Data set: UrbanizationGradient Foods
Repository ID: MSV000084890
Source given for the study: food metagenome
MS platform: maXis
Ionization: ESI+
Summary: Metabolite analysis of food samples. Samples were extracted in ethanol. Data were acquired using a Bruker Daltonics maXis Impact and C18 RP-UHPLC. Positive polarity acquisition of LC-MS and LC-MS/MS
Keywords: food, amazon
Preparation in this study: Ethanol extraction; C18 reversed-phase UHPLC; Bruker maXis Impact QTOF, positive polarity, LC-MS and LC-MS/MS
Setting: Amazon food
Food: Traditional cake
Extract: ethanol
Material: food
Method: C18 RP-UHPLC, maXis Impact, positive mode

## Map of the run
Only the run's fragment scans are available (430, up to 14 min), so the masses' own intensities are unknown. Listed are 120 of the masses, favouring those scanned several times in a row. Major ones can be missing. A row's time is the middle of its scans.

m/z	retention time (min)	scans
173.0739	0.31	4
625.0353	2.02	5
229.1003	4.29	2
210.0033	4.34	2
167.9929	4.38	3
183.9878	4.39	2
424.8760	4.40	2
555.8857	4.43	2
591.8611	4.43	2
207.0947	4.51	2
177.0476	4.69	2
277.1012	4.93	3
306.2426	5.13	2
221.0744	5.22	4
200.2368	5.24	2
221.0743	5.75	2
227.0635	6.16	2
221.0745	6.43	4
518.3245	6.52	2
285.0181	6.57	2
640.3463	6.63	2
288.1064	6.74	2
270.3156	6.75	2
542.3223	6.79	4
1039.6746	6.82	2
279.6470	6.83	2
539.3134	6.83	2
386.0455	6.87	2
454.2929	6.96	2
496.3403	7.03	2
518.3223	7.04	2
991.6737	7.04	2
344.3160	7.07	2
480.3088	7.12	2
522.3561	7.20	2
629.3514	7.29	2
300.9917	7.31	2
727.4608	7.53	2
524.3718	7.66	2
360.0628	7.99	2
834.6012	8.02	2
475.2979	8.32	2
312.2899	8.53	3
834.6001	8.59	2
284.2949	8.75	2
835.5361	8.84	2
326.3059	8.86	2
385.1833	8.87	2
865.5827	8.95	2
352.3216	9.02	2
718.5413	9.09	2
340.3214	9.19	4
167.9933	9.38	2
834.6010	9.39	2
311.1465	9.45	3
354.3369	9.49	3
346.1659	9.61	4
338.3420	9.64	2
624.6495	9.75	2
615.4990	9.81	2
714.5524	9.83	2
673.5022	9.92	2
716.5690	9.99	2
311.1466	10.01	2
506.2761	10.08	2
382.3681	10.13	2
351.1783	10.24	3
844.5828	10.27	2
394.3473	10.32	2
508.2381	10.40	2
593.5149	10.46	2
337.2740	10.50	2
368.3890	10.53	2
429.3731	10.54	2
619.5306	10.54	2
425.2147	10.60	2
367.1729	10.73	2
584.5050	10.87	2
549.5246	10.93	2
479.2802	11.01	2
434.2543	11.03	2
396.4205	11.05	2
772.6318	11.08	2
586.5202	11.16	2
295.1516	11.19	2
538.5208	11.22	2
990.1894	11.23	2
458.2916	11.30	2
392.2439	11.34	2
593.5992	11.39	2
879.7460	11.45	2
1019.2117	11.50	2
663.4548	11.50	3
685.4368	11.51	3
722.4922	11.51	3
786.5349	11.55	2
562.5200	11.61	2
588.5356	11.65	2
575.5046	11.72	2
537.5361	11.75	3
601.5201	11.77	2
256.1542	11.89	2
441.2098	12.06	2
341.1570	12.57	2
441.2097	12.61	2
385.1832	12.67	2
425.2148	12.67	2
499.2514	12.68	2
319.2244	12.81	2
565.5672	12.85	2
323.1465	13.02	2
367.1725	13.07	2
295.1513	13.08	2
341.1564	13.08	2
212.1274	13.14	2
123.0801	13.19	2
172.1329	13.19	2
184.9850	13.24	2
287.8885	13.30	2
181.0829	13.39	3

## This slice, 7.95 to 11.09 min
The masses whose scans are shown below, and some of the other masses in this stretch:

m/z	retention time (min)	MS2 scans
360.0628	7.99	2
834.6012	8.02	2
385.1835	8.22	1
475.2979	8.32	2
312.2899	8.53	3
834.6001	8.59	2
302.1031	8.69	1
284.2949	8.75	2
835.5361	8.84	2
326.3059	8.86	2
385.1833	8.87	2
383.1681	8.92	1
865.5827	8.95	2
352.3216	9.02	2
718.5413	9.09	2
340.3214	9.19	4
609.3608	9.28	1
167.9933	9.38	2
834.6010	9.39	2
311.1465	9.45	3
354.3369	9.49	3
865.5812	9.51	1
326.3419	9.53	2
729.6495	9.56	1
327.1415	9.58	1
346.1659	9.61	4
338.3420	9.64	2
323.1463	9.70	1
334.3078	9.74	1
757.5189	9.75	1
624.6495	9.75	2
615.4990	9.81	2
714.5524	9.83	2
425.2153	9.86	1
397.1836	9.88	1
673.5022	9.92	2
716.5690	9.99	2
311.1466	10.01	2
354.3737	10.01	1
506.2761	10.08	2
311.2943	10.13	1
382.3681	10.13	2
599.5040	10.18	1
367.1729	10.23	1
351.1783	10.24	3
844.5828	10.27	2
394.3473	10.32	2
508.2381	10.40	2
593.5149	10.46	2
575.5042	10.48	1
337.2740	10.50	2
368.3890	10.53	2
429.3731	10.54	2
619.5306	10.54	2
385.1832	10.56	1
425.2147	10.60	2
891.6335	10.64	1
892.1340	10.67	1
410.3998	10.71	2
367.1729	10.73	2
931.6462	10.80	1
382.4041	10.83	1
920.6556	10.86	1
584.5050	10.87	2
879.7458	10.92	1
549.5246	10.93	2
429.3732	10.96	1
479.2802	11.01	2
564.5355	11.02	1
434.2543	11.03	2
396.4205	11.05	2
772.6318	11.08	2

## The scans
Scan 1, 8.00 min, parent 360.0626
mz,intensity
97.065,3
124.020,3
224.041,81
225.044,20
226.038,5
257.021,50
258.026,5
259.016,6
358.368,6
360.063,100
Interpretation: Unknown.

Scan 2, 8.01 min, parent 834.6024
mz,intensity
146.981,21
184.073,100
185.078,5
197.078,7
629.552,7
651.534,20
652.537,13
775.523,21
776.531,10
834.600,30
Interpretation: Ion C48H85NO8P+, likely [M+H]+ of C48H84NO8P; structure open.
Annotated peaks:
834.600: C48H85NO8P+ precursor
775.523: C45H76O8P+ (C3H9N lost)
651.534: C43H71O4+
184.073: C5H15NO4P+

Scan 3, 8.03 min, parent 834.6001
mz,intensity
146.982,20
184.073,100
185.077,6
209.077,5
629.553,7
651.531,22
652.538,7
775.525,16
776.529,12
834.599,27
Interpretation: Ion C48H85NO8P+, likely [M+H]+ of C48H84NO8P; structure open. This scan alone may not settle the call.
Annotated peaks:
834.599: C48H85NO8P+ precursor
775.525: C45H76O8P+ (C3H9N lost)
184.073: C5H15NO4P+

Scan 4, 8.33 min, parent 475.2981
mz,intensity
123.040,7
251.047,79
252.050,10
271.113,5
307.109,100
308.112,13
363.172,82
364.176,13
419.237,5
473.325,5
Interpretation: Ion C28H44O4P+, likely [M+H]+ of C28H43O4P; structure open.
Annotated peaks:
307.109: C16H20O4P+
251.047: C12H12O4P+

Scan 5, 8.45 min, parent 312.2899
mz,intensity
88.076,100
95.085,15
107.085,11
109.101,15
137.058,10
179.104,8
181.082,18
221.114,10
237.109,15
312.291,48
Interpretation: Ion formula C19H38NO2+; adduct and structure open. This scan alone may not settle the call.
Annotated peaks:
312.291: C19H38NO2+ precursor
109.101: C8H13+
107.085: C8H11+
95.085: C7H11+
88.076: C4H10NO+

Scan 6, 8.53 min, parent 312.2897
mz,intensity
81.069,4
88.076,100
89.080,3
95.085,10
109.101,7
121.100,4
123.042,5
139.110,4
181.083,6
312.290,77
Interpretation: Ion formula C19H38NO2+; adduct and structure open. This scan alone may not settle the call.
Annotated peaks:
312.290: C19H38NO2+ precursor
109.101: C8H13+
95.085: C7H11+
88.076: C4H10NO+

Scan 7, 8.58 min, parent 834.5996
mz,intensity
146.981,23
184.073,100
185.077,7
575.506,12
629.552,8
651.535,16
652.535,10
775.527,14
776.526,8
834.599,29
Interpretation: Ion C48H85NO8P+, likely [M+H]+ of C48H84NO8P; structure open. This scan alone may not settle the call.
Annotated peaks:
834.599: C48H85NO8P+ precursor
575.506: C40H65NO+•
184.073: C5H15NO4P+

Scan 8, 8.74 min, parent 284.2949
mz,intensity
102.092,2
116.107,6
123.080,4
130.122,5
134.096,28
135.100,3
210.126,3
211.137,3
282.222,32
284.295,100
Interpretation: Ion formula probably C18H38NO+.

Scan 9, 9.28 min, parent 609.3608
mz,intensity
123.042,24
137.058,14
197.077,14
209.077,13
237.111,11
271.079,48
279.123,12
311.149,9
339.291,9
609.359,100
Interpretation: Unassigned.

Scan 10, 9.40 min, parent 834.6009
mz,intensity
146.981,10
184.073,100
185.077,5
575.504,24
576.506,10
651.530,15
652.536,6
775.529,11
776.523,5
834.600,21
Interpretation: Ion C48H85NO8P+, likely [M+H]+ of C48H84NO8P; structure open. Likely class: Glycerophospholipids.
Annotated peaks:
834.600: C48H85NO8P+ precursor
184.073: C5H15NO4P+

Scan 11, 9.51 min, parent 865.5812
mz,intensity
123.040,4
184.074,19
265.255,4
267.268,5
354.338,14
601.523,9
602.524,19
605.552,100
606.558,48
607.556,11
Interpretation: Ion formula C45H86O13P+; adduct and structure open.

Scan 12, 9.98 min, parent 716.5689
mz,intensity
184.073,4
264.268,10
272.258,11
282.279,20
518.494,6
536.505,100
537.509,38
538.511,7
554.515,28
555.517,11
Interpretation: Ion formula C40H78NO9+; adduct and structure open.

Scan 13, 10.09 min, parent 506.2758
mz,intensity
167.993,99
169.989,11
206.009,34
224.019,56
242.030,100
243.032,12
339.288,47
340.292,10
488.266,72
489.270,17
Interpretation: Unassigned.

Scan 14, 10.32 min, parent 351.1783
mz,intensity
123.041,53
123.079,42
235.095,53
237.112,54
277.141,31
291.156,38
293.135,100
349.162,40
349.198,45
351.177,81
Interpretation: Ion C17H28NaO6+, likely [M+Na]+ of C17H28O6; structure open.
Annotated peaks:
351.177: C17H28NaO6+ precursor
293.135: C14H22NaO5+ (C3H6O lost)
291.156: C15H24NaO4+ (C2H4O2 lost)
237.112: C13H17O4+
123.079: C8H11O+

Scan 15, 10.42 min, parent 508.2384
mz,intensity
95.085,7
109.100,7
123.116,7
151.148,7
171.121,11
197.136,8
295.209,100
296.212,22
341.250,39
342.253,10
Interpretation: Small ions: 151.148 C11H19+, 123.116 C9H15+, 109.100 C8H13+, 95.085 C7H11+.

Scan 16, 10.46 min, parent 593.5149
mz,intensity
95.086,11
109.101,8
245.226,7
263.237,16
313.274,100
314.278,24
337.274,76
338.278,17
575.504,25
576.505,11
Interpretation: Ion formula C37H69O5+; adduct and structure open.

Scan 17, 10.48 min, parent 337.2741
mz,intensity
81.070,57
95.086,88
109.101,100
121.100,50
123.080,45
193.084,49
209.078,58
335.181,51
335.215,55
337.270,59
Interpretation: Small ions: 123.080 C8H11O+, 109.101 C8H13+, 95.086 C7H11+.

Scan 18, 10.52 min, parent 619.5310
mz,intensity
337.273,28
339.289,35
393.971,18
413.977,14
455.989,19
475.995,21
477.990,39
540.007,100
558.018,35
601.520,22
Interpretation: Ion formula probably C39H71O5+. Much of the strong signal is not assigned to this ion.

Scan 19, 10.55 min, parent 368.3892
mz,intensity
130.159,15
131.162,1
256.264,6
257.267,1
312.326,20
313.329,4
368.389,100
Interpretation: Ion formula probably C24H50NO+. The call may need more than this one scan.

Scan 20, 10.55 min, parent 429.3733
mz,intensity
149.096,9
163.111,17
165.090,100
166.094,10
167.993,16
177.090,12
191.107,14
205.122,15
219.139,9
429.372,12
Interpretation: Ion C29H49O2+, likely [M+H]+ of C29H48O2; structure open.
Annotated peaks:
429.372: C29H49O2+ precursor
205.122: C13H17O2+
177.090: C11H13O2+
165.090: C10H13O2+
163.111: C11H15O+
149.096: C10H13O+

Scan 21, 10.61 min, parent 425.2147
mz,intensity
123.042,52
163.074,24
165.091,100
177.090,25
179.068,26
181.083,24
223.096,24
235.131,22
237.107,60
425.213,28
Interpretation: Ion C20H34NaO8+, likely [M+Na]+ of C20H34O8; structure open. This scan alone may not settle the call.
Annotated peaks:
425.213: C20H34NaO8+ precursor
235.131: C14H19O3+
223.096: C12H15O4+
181.083: C8H14NaO3+
179.068: C8H12NaO3+
177.090: C11H13O2+
163.074: C10H11O2+

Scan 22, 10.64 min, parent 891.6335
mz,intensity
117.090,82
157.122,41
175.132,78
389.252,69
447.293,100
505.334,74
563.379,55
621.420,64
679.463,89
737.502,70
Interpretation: Small ions: 157.122 C9H17O2+, 117.090 C6H13O2+.

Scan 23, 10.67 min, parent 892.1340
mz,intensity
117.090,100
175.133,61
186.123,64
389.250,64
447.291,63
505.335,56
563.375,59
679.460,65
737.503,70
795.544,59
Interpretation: Unassigned.

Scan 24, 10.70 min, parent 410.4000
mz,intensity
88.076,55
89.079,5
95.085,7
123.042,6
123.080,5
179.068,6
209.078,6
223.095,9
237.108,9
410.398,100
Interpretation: Ion formula probably C26H52NO2+. The call may need more than this one scan.
Annotated peaks:
410.398: C26H52NO2+ precursor
123.080: C8H11O+
95.085: C7H11+
88.076: C4H10NO+

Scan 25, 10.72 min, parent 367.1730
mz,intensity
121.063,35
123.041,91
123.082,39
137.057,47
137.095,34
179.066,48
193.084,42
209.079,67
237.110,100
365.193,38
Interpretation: Ion formula probably C17H28NaO7+. This scan alone may not settle the call.

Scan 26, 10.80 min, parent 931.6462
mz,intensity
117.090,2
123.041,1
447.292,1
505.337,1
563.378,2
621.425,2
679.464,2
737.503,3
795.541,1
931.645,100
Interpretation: Unknown.

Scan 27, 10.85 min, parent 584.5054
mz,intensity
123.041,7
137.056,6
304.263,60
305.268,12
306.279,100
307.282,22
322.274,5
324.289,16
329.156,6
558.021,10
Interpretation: Candidate ion formulas, none certain: C38H66NO3+, score 0.33.

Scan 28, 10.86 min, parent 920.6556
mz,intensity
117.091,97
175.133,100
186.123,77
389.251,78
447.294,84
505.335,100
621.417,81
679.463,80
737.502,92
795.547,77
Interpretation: Small ions: 117.091 C6H13O2+.

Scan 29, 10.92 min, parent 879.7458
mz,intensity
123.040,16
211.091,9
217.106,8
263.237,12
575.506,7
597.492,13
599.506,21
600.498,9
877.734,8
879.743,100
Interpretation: Ion formula probably C57H99O6+.

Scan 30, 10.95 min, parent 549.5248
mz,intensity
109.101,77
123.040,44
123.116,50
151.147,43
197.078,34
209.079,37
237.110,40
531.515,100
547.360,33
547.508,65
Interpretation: Ion formula probably C36H69O3+. This scan alone may not settle the call.

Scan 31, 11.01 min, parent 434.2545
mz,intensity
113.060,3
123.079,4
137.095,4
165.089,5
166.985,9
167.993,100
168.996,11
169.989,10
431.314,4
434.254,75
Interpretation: Ion formula probably C25H40NOS2+.
Ranked candidates for C25H39NOS2 [M+H]+:
CCCCCCCCCCCCCCCCCC(=O)Sc1nc2ccccc2s1 (in silico) (0.11)
none of these (0.89)
Annotated peaks:
434.254: C25H40NOS2+ precursor
167.993: C7H6NS2+
137.095: C9H13O+
123.079: C8H11O+

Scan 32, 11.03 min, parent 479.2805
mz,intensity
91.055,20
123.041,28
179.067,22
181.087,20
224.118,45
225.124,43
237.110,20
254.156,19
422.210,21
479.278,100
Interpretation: Not annotated.

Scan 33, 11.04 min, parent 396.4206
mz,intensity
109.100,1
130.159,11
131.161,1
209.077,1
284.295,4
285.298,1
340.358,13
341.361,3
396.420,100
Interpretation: Ion formula probably C26H54NO+. This scan alone may not settle the call.

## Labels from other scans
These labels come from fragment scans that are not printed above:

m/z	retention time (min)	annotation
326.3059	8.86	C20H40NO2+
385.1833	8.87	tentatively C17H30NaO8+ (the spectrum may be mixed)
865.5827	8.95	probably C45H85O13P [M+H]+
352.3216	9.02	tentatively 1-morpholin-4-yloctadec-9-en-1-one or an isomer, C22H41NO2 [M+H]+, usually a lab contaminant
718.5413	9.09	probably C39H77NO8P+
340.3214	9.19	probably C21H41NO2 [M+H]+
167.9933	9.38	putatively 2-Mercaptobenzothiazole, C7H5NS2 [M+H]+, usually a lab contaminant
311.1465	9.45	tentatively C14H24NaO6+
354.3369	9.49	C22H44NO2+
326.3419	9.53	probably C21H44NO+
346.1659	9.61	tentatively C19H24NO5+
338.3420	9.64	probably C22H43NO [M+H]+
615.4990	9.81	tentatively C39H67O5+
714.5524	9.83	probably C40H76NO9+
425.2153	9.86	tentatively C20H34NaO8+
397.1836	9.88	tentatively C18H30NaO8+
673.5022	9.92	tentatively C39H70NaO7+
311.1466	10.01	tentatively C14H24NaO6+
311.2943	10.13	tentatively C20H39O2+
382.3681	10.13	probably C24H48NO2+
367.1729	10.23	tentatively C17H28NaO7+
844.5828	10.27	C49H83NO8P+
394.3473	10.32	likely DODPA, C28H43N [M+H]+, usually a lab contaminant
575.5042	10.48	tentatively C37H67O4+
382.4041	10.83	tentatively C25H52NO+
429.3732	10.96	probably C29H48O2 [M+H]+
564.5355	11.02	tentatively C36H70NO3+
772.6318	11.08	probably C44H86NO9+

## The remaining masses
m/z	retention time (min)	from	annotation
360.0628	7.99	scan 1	no label
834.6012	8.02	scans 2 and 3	probably C48H84NO8P [M+H]+
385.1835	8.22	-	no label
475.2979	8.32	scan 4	probably C28H43O4P [M+H]+
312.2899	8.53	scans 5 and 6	probably C19H38NO2+
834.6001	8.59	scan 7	probably C48H84NO8P [M+H]+
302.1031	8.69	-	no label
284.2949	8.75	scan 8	tentatively C18H38NO+
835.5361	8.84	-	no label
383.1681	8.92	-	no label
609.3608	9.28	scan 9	no label
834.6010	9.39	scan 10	probably C48H84NO8P [M+H]+
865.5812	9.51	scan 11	probably C45H86O13P+
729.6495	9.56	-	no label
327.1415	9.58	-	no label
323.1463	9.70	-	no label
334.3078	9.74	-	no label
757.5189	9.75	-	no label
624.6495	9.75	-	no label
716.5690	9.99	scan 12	probably C40H78NO9+
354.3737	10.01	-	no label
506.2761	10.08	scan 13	no label
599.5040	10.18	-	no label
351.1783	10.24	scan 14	probably C17H28O6 [M+Na]+
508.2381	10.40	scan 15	no label
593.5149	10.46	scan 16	probably C37H69O5+
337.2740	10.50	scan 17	no label
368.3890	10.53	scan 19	tentatively C24H50NO+
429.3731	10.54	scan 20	probably C29H48O2 [M+H]+
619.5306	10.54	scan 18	tentatively C39H71O5+ (the spectrum may be mixed)
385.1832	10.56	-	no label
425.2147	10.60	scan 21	probably C20H34O8 [M+Na]+
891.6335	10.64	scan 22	no label
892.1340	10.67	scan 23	no label
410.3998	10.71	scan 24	tentatively C26H52NO2+
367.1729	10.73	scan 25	tentatively C17H28NaO7+
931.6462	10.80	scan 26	no label
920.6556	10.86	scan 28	no label
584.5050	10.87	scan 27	no label
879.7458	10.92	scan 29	tentatively C57H99O6+
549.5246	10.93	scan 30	tentatively C36H69O3+
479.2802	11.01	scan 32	no label
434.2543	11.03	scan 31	tentatively C25H40NOS2+
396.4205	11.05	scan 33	tentatively C26H54NO+